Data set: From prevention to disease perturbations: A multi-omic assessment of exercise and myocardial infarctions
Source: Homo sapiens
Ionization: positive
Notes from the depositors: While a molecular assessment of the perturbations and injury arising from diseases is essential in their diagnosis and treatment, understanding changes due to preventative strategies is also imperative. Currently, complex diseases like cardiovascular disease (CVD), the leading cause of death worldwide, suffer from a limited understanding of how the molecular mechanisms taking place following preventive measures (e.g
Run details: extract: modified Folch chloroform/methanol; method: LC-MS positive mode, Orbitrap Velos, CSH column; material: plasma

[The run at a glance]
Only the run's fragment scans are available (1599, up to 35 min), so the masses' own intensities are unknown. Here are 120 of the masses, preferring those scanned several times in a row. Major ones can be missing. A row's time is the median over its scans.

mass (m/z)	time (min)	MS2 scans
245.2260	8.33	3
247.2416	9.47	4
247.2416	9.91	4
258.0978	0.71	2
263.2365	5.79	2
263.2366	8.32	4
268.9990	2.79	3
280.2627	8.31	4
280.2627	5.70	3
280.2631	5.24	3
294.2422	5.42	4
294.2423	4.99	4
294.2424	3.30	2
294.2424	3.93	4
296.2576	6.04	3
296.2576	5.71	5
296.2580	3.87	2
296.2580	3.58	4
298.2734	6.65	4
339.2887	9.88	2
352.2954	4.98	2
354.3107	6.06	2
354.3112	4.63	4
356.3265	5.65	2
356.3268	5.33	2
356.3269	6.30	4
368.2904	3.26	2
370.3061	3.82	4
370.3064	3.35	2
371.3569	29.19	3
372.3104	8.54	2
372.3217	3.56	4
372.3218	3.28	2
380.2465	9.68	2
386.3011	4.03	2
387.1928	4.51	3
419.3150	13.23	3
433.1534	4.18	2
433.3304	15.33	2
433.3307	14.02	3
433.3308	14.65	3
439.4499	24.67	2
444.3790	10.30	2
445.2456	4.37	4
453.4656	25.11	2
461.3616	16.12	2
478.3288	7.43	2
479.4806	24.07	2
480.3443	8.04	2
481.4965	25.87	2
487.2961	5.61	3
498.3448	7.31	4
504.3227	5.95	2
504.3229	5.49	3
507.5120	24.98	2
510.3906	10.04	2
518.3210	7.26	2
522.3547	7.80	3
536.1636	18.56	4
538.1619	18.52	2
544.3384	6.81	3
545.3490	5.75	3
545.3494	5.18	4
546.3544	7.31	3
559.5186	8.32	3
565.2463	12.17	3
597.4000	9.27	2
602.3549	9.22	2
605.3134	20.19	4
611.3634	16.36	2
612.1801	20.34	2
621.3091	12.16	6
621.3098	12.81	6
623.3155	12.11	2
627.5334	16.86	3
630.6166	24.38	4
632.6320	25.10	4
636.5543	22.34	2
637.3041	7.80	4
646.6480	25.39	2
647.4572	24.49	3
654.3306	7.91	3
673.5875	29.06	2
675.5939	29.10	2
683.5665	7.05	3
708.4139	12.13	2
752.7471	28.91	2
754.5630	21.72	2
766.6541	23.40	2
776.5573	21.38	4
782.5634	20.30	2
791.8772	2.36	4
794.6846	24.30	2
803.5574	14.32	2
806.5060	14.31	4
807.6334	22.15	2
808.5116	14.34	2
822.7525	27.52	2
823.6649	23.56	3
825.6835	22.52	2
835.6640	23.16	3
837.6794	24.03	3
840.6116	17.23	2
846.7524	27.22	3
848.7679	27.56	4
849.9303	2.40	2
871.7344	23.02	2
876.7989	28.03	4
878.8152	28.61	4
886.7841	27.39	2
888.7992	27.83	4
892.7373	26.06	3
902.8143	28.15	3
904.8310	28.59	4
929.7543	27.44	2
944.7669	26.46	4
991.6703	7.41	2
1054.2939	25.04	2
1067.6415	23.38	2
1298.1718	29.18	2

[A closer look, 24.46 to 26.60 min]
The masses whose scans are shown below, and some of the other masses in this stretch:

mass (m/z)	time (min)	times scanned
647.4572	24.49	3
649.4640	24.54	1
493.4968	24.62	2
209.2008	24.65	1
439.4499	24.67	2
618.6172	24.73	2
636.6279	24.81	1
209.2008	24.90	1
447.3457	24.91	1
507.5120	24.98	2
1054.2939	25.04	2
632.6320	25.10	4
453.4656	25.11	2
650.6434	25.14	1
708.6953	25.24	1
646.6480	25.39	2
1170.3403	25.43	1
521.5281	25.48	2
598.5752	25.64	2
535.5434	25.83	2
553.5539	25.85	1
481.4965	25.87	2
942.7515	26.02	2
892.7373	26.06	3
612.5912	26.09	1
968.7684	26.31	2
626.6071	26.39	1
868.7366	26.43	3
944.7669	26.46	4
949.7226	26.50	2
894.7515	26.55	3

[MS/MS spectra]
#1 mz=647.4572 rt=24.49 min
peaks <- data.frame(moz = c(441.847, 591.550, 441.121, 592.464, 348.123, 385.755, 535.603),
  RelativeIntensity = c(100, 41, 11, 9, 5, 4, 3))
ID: Composition C42H64O3P+; not identified further. This scan alone may not settle the call. Much of the strong signal is not assigned to this ion.

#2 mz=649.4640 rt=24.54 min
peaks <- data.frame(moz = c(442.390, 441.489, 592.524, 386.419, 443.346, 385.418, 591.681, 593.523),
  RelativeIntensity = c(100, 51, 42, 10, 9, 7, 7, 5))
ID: Composition C42H64O3P+; not identified further. The selected precursor is its M+2 isotope peak.

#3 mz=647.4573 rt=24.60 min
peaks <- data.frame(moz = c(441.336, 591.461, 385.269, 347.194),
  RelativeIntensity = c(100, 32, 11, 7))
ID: Composition C42H64O3P+; not identified further. This scan alone may not settle the call.

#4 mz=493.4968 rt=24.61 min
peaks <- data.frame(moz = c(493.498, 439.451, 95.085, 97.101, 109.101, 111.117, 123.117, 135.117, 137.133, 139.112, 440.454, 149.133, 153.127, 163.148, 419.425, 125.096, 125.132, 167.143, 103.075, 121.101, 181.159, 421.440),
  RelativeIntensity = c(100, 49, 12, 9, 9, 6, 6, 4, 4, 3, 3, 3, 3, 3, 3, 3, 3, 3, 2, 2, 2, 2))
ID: Ion formula probably C33H65O2+. This scan alone may not settle the call. (p = 0.72).
Peak formulas, by exact mass: 493.498: C33H65O2+ (precursor) | 439.451: C29H59O2+ (loss of C4H6) | 421.440: C29H57O+ (loss of C4H8O) | 419.425: C29H55O+ (loss of C4H10O) | 181.159: C12H21O+ | 167.143: C11H19O+ | 163.148: C12H19+ | 153.127: C10H17O+ | 149.133: C11H17+ | 139.112: C9H15O+ | 137.133: C10H17+ | 135.117: C10H15+ | 125.132: C9H17+ | 125.096: C8H13O+ | 123.117: C9H15+ | 121.101: C9H13+ | 111.117: C8H15+ | 109.101: C8H13+ | 103.075: C5H11O2+ | 97.101: C7H13+ | 95.085: C7H11+

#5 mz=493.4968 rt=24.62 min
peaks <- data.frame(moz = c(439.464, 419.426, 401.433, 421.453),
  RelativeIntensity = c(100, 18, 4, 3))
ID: Ion formula probably C33H65O2+. This scan alone may not settle the call.

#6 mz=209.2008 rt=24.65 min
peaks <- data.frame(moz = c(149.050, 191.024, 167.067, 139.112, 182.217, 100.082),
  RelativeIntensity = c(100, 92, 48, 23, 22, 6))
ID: Composition C13H25N2+; not identified further. This scan alone may not settle the call. Much of the strong signal is not assigned to this ion.

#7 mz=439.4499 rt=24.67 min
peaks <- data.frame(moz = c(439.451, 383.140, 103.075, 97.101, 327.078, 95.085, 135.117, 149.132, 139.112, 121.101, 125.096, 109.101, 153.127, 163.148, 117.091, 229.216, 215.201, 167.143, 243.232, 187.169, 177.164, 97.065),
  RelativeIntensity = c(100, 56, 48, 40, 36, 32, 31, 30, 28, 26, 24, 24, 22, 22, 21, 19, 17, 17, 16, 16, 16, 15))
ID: Likely formula C29H58O2 ([M+H]+, ion C29H59O2+). (p = 0.95).
Peak formulas, by exact mass: 439.451: C29H59O2+ (precursor) | 243.232: C15H31O2+ (loss of C14H28) | 229.216: C14H29O2+ | 215.201: C13H27O2+ | 187.169: C11H23O2+ | 177.164: C13H21+ | 167.143: C11H19O+ | 163.148: C12H19+ | 153.127: C10H17O+ | 149.132: C11H17+ | 139.112: C9H15O+ | 135.117: C10H15+ | 125.096: C8H13O+ | 121.101: C9H13+ | 117.091: C6H13O2+ | 109.101: C8H13+ | 103.075: C5H11O2+ | 97.101: C7H13+ | 97.065: C6H9O+ | 95.085: C7H11+
Chance of each structure for C29H58O2 [M+H]+: 0.24 Methyl octacosanoate, CCCCCCCCCCCCCCCCCCCCCCCCCCCC(=O)OC | 0.04 ethyl heptacosanoate, CCCCCCCCCCCCCCCCCCCCCCCCCCC(=O)OCC | 0.04 pentyl tetracosanoate, CCCCCCCCCCCCCCCCCCCCCCCC(=O)OCCCCC | 0.68 other

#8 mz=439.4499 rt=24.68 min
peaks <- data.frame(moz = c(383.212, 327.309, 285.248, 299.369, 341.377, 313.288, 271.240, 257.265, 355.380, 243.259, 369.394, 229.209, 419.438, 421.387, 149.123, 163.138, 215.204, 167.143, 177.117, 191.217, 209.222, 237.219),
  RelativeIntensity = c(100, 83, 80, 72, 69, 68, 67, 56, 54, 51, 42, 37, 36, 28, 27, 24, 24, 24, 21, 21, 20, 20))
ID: Composition C29H59O2+; not identified further. This scan alone may not settle the call. Much of the strong signal is not assigned to this ion.

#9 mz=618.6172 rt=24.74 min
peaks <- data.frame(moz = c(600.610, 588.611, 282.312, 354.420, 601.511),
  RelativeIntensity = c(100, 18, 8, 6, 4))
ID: A weak lead: Cer 41:1;O2, C41H81NO3, [M+H-H2O]+. This scan alone may not settle the call. (p = 0.69).
Peak formulas, by exact mass: 600.610: C41H78NO+ (loss of H2O)

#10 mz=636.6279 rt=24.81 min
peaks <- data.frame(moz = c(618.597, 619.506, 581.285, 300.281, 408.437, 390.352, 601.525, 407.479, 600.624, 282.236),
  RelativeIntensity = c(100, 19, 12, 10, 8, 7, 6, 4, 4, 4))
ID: Ion formula probably C41H82NO3+.

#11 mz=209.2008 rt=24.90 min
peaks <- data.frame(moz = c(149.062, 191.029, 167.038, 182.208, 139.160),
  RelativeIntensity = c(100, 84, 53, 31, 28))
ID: Composition C13H25N2+; not identified further. This scan alone may not settle the call. Much of the strong signal is not assigned to this ion.

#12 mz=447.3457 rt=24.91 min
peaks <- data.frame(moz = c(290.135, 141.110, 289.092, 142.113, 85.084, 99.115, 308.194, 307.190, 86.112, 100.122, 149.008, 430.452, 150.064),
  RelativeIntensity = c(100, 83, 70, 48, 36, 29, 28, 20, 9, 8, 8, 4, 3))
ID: Ion formula probably C28H47O4+. This scan alone may not settle the call. Much of the strong signal is not assigned to this ion.

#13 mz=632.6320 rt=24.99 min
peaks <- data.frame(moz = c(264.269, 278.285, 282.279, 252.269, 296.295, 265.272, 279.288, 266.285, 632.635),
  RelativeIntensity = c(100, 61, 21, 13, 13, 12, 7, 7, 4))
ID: Fragments are those of a ceramide. Mass fits Cer 42:1;O2, C42H83NO3, as [M+H-H2O]+.
Peak formulas, by exact mass: 632.635: C42H82NO2+ (precursor) | 296.295: C19H38NO+ | 282.279: C18H36NO+ | 278.285: C19H36N+ | 266.285: C18H36N+ | 264.269: C18H34N+ | 252.269: C17H34N+

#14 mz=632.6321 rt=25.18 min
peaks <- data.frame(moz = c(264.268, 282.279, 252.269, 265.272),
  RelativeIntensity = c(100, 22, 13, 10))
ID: Composition C42H82NO2+; not identified further. (p = 1.00). Likely class: Sphingolipids.
Peak formulas, by exact mass: 282.279: C18H36NO+ | 264.268: C18H34N+ | 252.269: C17H34N+

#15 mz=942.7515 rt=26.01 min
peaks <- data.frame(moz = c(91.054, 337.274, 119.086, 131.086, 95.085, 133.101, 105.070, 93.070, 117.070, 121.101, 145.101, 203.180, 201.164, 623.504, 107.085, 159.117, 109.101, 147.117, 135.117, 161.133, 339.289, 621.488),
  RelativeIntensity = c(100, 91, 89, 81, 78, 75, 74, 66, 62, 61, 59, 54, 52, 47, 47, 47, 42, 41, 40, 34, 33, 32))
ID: Likely formula C61H96O6 ([M+NH4]+, ion C61H100NO6+). (p = 0.99). Likely class: Glycerolipids.
Peak formulas, by exact mass: 623.504: C41H67O4+ | 621.488: C41H65O4+ | 339.289: C21H39O3+ | 337.274: C21H37O3+ | 203.180: C15H23+ | 201.164: C15H21+ | 161.133: C12H17+ | 159.117: C12H15+ | 147.117: C11H15+ | 145.101: C11H13+ | 135.117: C10H15+ | 133.101: C10H13+ | 131.086: C10H11+ | 121.101: C9H13+ | 119.086: C9H11+ | 117.070: C9H9+ | 109.101: C8H13+ | 107.085: C8H11+ | 105.070: C8H9+ | 95.085: C7H11+ | 93.070: C7H9+ | 91.054: C7H7+

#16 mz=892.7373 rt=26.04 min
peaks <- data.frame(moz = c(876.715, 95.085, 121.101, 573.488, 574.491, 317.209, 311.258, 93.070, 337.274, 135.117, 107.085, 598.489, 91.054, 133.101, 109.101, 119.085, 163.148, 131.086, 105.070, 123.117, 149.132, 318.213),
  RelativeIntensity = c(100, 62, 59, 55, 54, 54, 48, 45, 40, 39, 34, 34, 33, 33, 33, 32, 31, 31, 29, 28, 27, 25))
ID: Lipid: TG 54:8 (C57H94O6, [M+NH4]+).
Peak formulas, by exact mass: 573.488: C37H65O4+ | 337.274: C21H37O3+ | 311.258: C19H35O3+ | 163.148: C12H19+ | 149.132: C11H17+ | 135.117: C10H15+ | 133.101: C10H13+ | 131.086: C10H11+ | 123.117: C9H15+ | 121.101: C9H13+ | 119.085: C9H11+ | 109.101: C8H13+ | 107.085: C8H11+ | 105.070: C8H9+ | 95.085: C7H11+ | 93.070: C7H9+ | 91.054: C7H7+

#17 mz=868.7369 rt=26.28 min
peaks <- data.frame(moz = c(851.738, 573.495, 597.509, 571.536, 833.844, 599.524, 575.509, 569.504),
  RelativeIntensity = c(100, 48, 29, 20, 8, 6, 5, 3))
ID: Composition C55H98NO6+; not identified further. (p = 1.00).
Peak formulas, by exact mass: 851.738: C55H97NO5+• | 599.524: C36H71O6+ | 597.509: C36H69O6+

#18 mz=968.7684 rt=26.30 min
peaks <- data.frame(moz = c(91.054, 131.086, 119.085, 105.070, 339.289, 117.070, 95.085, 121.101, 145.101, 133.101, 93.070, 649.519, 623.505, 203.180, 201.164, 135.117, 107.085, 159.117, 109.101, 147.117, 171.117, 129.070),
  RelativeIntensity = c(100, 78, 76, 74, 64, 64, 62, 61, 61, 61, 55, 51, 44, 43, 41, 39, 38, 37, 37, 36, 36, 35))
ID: triacylglycerol; TG 60:12; C63H98O6; [M+NH4]+.
Peak formulas, by exact mass: 649.519: C43H69O4+ | 623.505: C41H67O4+ | 339.289: C21H39O3+ | 203.180: C15H23+ | 201.164: C15H21+ | 171.117: C13H15+ | 159.117: C12H15+ | 147.117: C11H15+ | 145.101: C11H13+ | 135.117: C10H15+ | 133.101: C10H13+ | 131.086: C10H11+ | 129.070: C10H9+ | 121.101: C9H13+ | 119.085: C9H11+ | 117.070: C9H9+ | 109.101: C8H13+ | 107.085: C8H11+ | 105.070: C8H9+ | 95.085: C7H11+ | 93.070: C7H9+ | 91.054: C7H7+

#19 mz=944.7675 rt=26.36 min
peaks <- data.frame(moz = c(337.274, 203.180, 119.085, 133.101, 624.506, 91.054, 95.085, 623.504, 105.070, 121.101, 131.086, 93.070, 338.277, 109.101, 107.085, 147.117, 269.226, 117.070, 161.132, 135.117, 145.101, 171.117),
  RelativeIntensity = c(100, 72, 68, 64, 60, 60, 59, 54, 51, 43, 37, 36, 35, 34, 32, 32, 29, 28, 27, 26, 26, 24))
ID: Ion formula probably C61H102NO6+.
Peak formulas, by exact mass: 623.504: C41H67O4+ | 337.274: C21H37O3+ | 269.226: C20H29+ | 203.180: C15H23+ | 171.117: C13H15+ | 161.132: C12H17+ | 147.117: C11H15+ | 145.101: C11H13+ | 135.117: C10H15+ | 133.101: C10H13+ | 131.086: C10H11+ | 121.101: C9H13+ | 119.085: C9H11+ | 117.070: C9H9+ | 109.101: C8H13+ | 107.085: C8H11+ | 105.070: C8H9+ | 95.085: C7H11+ | 93.070: C7H9+ | 91.054: C7H7+

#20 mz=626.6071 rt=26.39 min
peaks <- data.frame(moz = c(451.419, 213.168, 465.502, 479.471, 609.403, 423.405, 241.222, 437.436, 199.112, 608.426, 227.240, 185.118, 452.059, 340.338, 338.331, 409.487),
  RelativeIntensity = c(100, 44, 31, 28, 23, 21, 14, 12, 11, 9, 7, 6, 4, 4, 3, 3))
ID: Composition C39H80NO4+; not identified further. This scan alone may not settle the call. Much of the strong signal is not assigned to this ion.

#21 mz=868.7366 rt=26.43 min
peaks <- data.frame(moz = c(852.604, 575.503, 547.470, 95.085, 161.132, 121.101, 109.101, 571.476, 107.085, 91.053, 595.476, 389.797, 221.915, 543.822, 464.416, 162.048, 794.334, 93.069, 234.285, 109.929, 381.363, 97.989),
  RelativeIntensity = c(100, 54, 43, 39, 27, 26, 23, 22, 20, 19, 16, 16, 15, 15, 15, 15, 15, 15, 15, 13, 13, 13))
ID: Level 3: TG 52:6 | C55H94O6 | [M+NH4]+.
Peak formulas, by exact mass: 575.503: C37H67O4+ | 547.470: C35H63O4+ | 161.132: C12H17+ | 121.101: C9H13+ | 109.101: C8H13+ | 107.085: C8H11+ | 95.085: C7H11+ | 93.069: C7H9+ | 91.053: C7H7+

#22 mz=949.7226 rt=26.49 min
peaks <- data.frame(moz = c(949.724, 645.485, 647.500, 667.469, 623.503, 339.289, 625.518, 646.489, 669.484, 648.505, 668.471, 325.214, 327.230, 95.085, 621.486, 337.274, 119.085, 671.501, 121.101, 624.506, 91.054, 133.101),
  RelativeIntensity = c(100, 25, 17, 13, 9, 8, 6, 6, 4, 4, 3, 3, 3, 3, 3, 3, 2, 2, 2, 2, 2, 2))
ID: Ion formula probably C61H98NaO6+.
Peak formulas, by exact mass: 949.724: C61H98NaO6+ (precursor) | 669.484: C43H66NaO4+ | 647.500: C41H68NaO4+ | 645.485: C41H66NaO4+ | 339.289: C21H39O3+ | 337.274: C21H37O3+ | 327.230: C20H32NaO2+ | 325.214: C20H30NaO2+ | 133.101: C10H13+ | 121.101: C9H13+ | 119.085: C9H11+ | 95.085: C7H11+ | 91.054: C7H7+

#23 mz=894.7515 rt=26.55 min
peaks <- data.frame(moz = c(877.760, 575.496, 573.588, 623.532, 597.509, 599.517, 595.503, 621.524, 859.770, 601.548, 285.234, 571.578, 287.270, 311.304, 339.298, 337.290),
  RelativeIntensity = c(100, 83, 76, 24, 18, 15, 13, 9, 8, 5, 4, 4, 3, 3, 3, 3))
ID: Composition C57H100NO6+; not identified further. This scan alone may not settle the call.

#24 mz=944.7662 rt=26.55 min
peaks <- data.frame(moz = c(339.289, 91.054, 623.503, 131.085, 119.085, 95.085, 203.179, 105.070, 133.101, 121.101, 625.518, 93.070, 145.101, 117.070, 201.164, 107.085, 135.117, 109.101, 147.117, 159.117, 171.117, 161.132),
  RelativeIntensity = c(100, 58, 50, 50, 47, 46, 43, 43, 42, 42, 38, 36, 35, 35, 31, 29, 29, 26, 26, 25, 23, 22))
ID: [M+NH4]+ of TG 58:10, C61H98O6 (rule-based lipid annotation).
Peak formulas, by exact mass: 625.518: C41H69O4+ | 623.503: C41H67O4+ | 339.289: C21H39O3+ | 203.179: C15H23+ | 201.164: C15H21+ | 171.117: C13H15+ | 161.132: C12H17+ | 159.117: C12H15+ | 147.117: C11H15+ | 145.101: C11H13+ | 135.117: C10H15+ | 133.101: C10H13+ | 131.085: C10H11+ | 121.101: C9H13+ | 119.085: C9H11+ | 117.070: C9H9+ | 109.101: C8H13+ | 107.085: C8H11+ | 105.070: C8H9+ | 95.085: C7H11+ | 93.070: C7H9+ | 91.054: C7H7+

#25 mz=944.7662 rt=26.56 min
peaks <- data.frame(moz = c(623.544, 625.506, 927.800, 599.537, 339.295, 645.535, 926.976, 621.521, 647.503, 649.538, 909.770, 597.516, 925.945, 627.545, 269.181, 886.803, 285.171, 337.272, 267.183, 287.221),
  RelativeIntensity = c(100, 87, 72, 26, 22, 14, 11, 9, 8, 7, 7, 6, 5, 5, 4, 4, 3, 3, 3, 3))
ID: Ion formula probably C61H102NO6+. (p = 0.76).
Peak formulas, by exact mass: 649.538: C40H73O6+ | 647.503: C43H67O4+ | 645.535: C40H71NO5+• | 625.506: C40H67NO4+• | 623.544: C45H69N+• | 599.537: C40H71O3+

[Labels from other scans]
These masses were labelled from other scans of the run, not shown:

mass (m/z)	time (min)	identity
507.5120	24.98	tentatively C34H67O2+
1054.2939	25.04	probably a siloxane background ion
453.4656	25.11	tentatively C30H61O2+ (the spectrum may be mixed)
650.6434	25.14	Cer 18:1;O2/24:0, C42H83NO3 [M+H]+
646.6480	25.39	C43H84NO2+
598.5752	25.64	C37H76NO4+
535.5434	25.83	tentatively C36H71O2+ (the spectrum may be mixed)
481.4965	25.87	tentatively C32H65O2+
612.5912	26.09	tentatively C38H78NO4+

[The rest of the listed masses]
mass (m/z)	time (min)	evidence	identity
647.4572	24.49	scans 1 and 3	probably C42H64O3P+ (the spectrum may be mixed)
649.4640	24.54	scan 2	perhaps an isotope peak of C42H64O3P+
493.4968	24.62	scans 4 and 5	tentatively C33H65O2+
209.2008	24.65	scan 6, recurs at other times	probably C13H25N2+ (the spectrum may be mixed) (perhaps background, or a peak's tail)
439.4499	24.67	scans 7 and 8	probably C29H58O2 [M+H]+
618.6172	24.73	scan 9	tentatively Cer 41:1;O2, C41H81NO3 [M+H-H2O]+
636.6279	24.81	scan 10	tentatively C41H82NO3+
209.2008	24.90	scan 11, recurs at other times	probably C13H25N2+ (the spectrum may be mixed) (perhaps background, or a peak's tail)
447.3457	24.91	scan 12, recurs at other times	tentatively C28H47O4+ (the spectrum may be mixed) (perhaps background, or a peak's tail)
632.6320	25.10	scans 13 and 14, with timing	probably [M+H-H2O]+ of the molecule that gives 650.6434 (Cer 18:1;O2/24:0)
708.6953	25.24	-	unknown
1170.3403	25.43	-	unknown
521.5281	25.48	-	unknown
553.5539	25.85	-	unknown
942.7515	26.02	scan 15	probably C61H96O6 [M+NH4]+
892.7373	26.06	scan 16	TG 54:8, C57H94O6 [M+NH4]+
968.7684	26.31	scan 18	TG 60:12, C63H98O6 [M+NH4]+
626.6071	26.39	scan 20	probably C39H80NO4+ (the spectrum may be mixed)
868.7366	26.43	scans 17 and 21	TG 52:6, C55H94O6 [M+NH4]+
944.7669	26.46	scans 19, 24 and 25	TG 58:10, C61H98O6 [M+NH4]+
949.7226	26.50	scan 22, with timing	probably [M+Na]+ of the molecule that gives 944.7669 (TG 58:10)
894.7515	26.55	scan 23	probably C57H100NO6+

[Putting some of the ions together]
- At 25.14 min, 2 masses probably come from one molecule, Cer 18:1;O2/24:0 (C42H83NO3): 650.6434 [M+H]+ and 632.6320 [M+H-H2O]+.
- At 26.46 min, 2 masses probably come from one molecule, TG 58:10 (C61H98O6): 944.7669 [M+NH4]+ and 949.7226 [M+Na]+.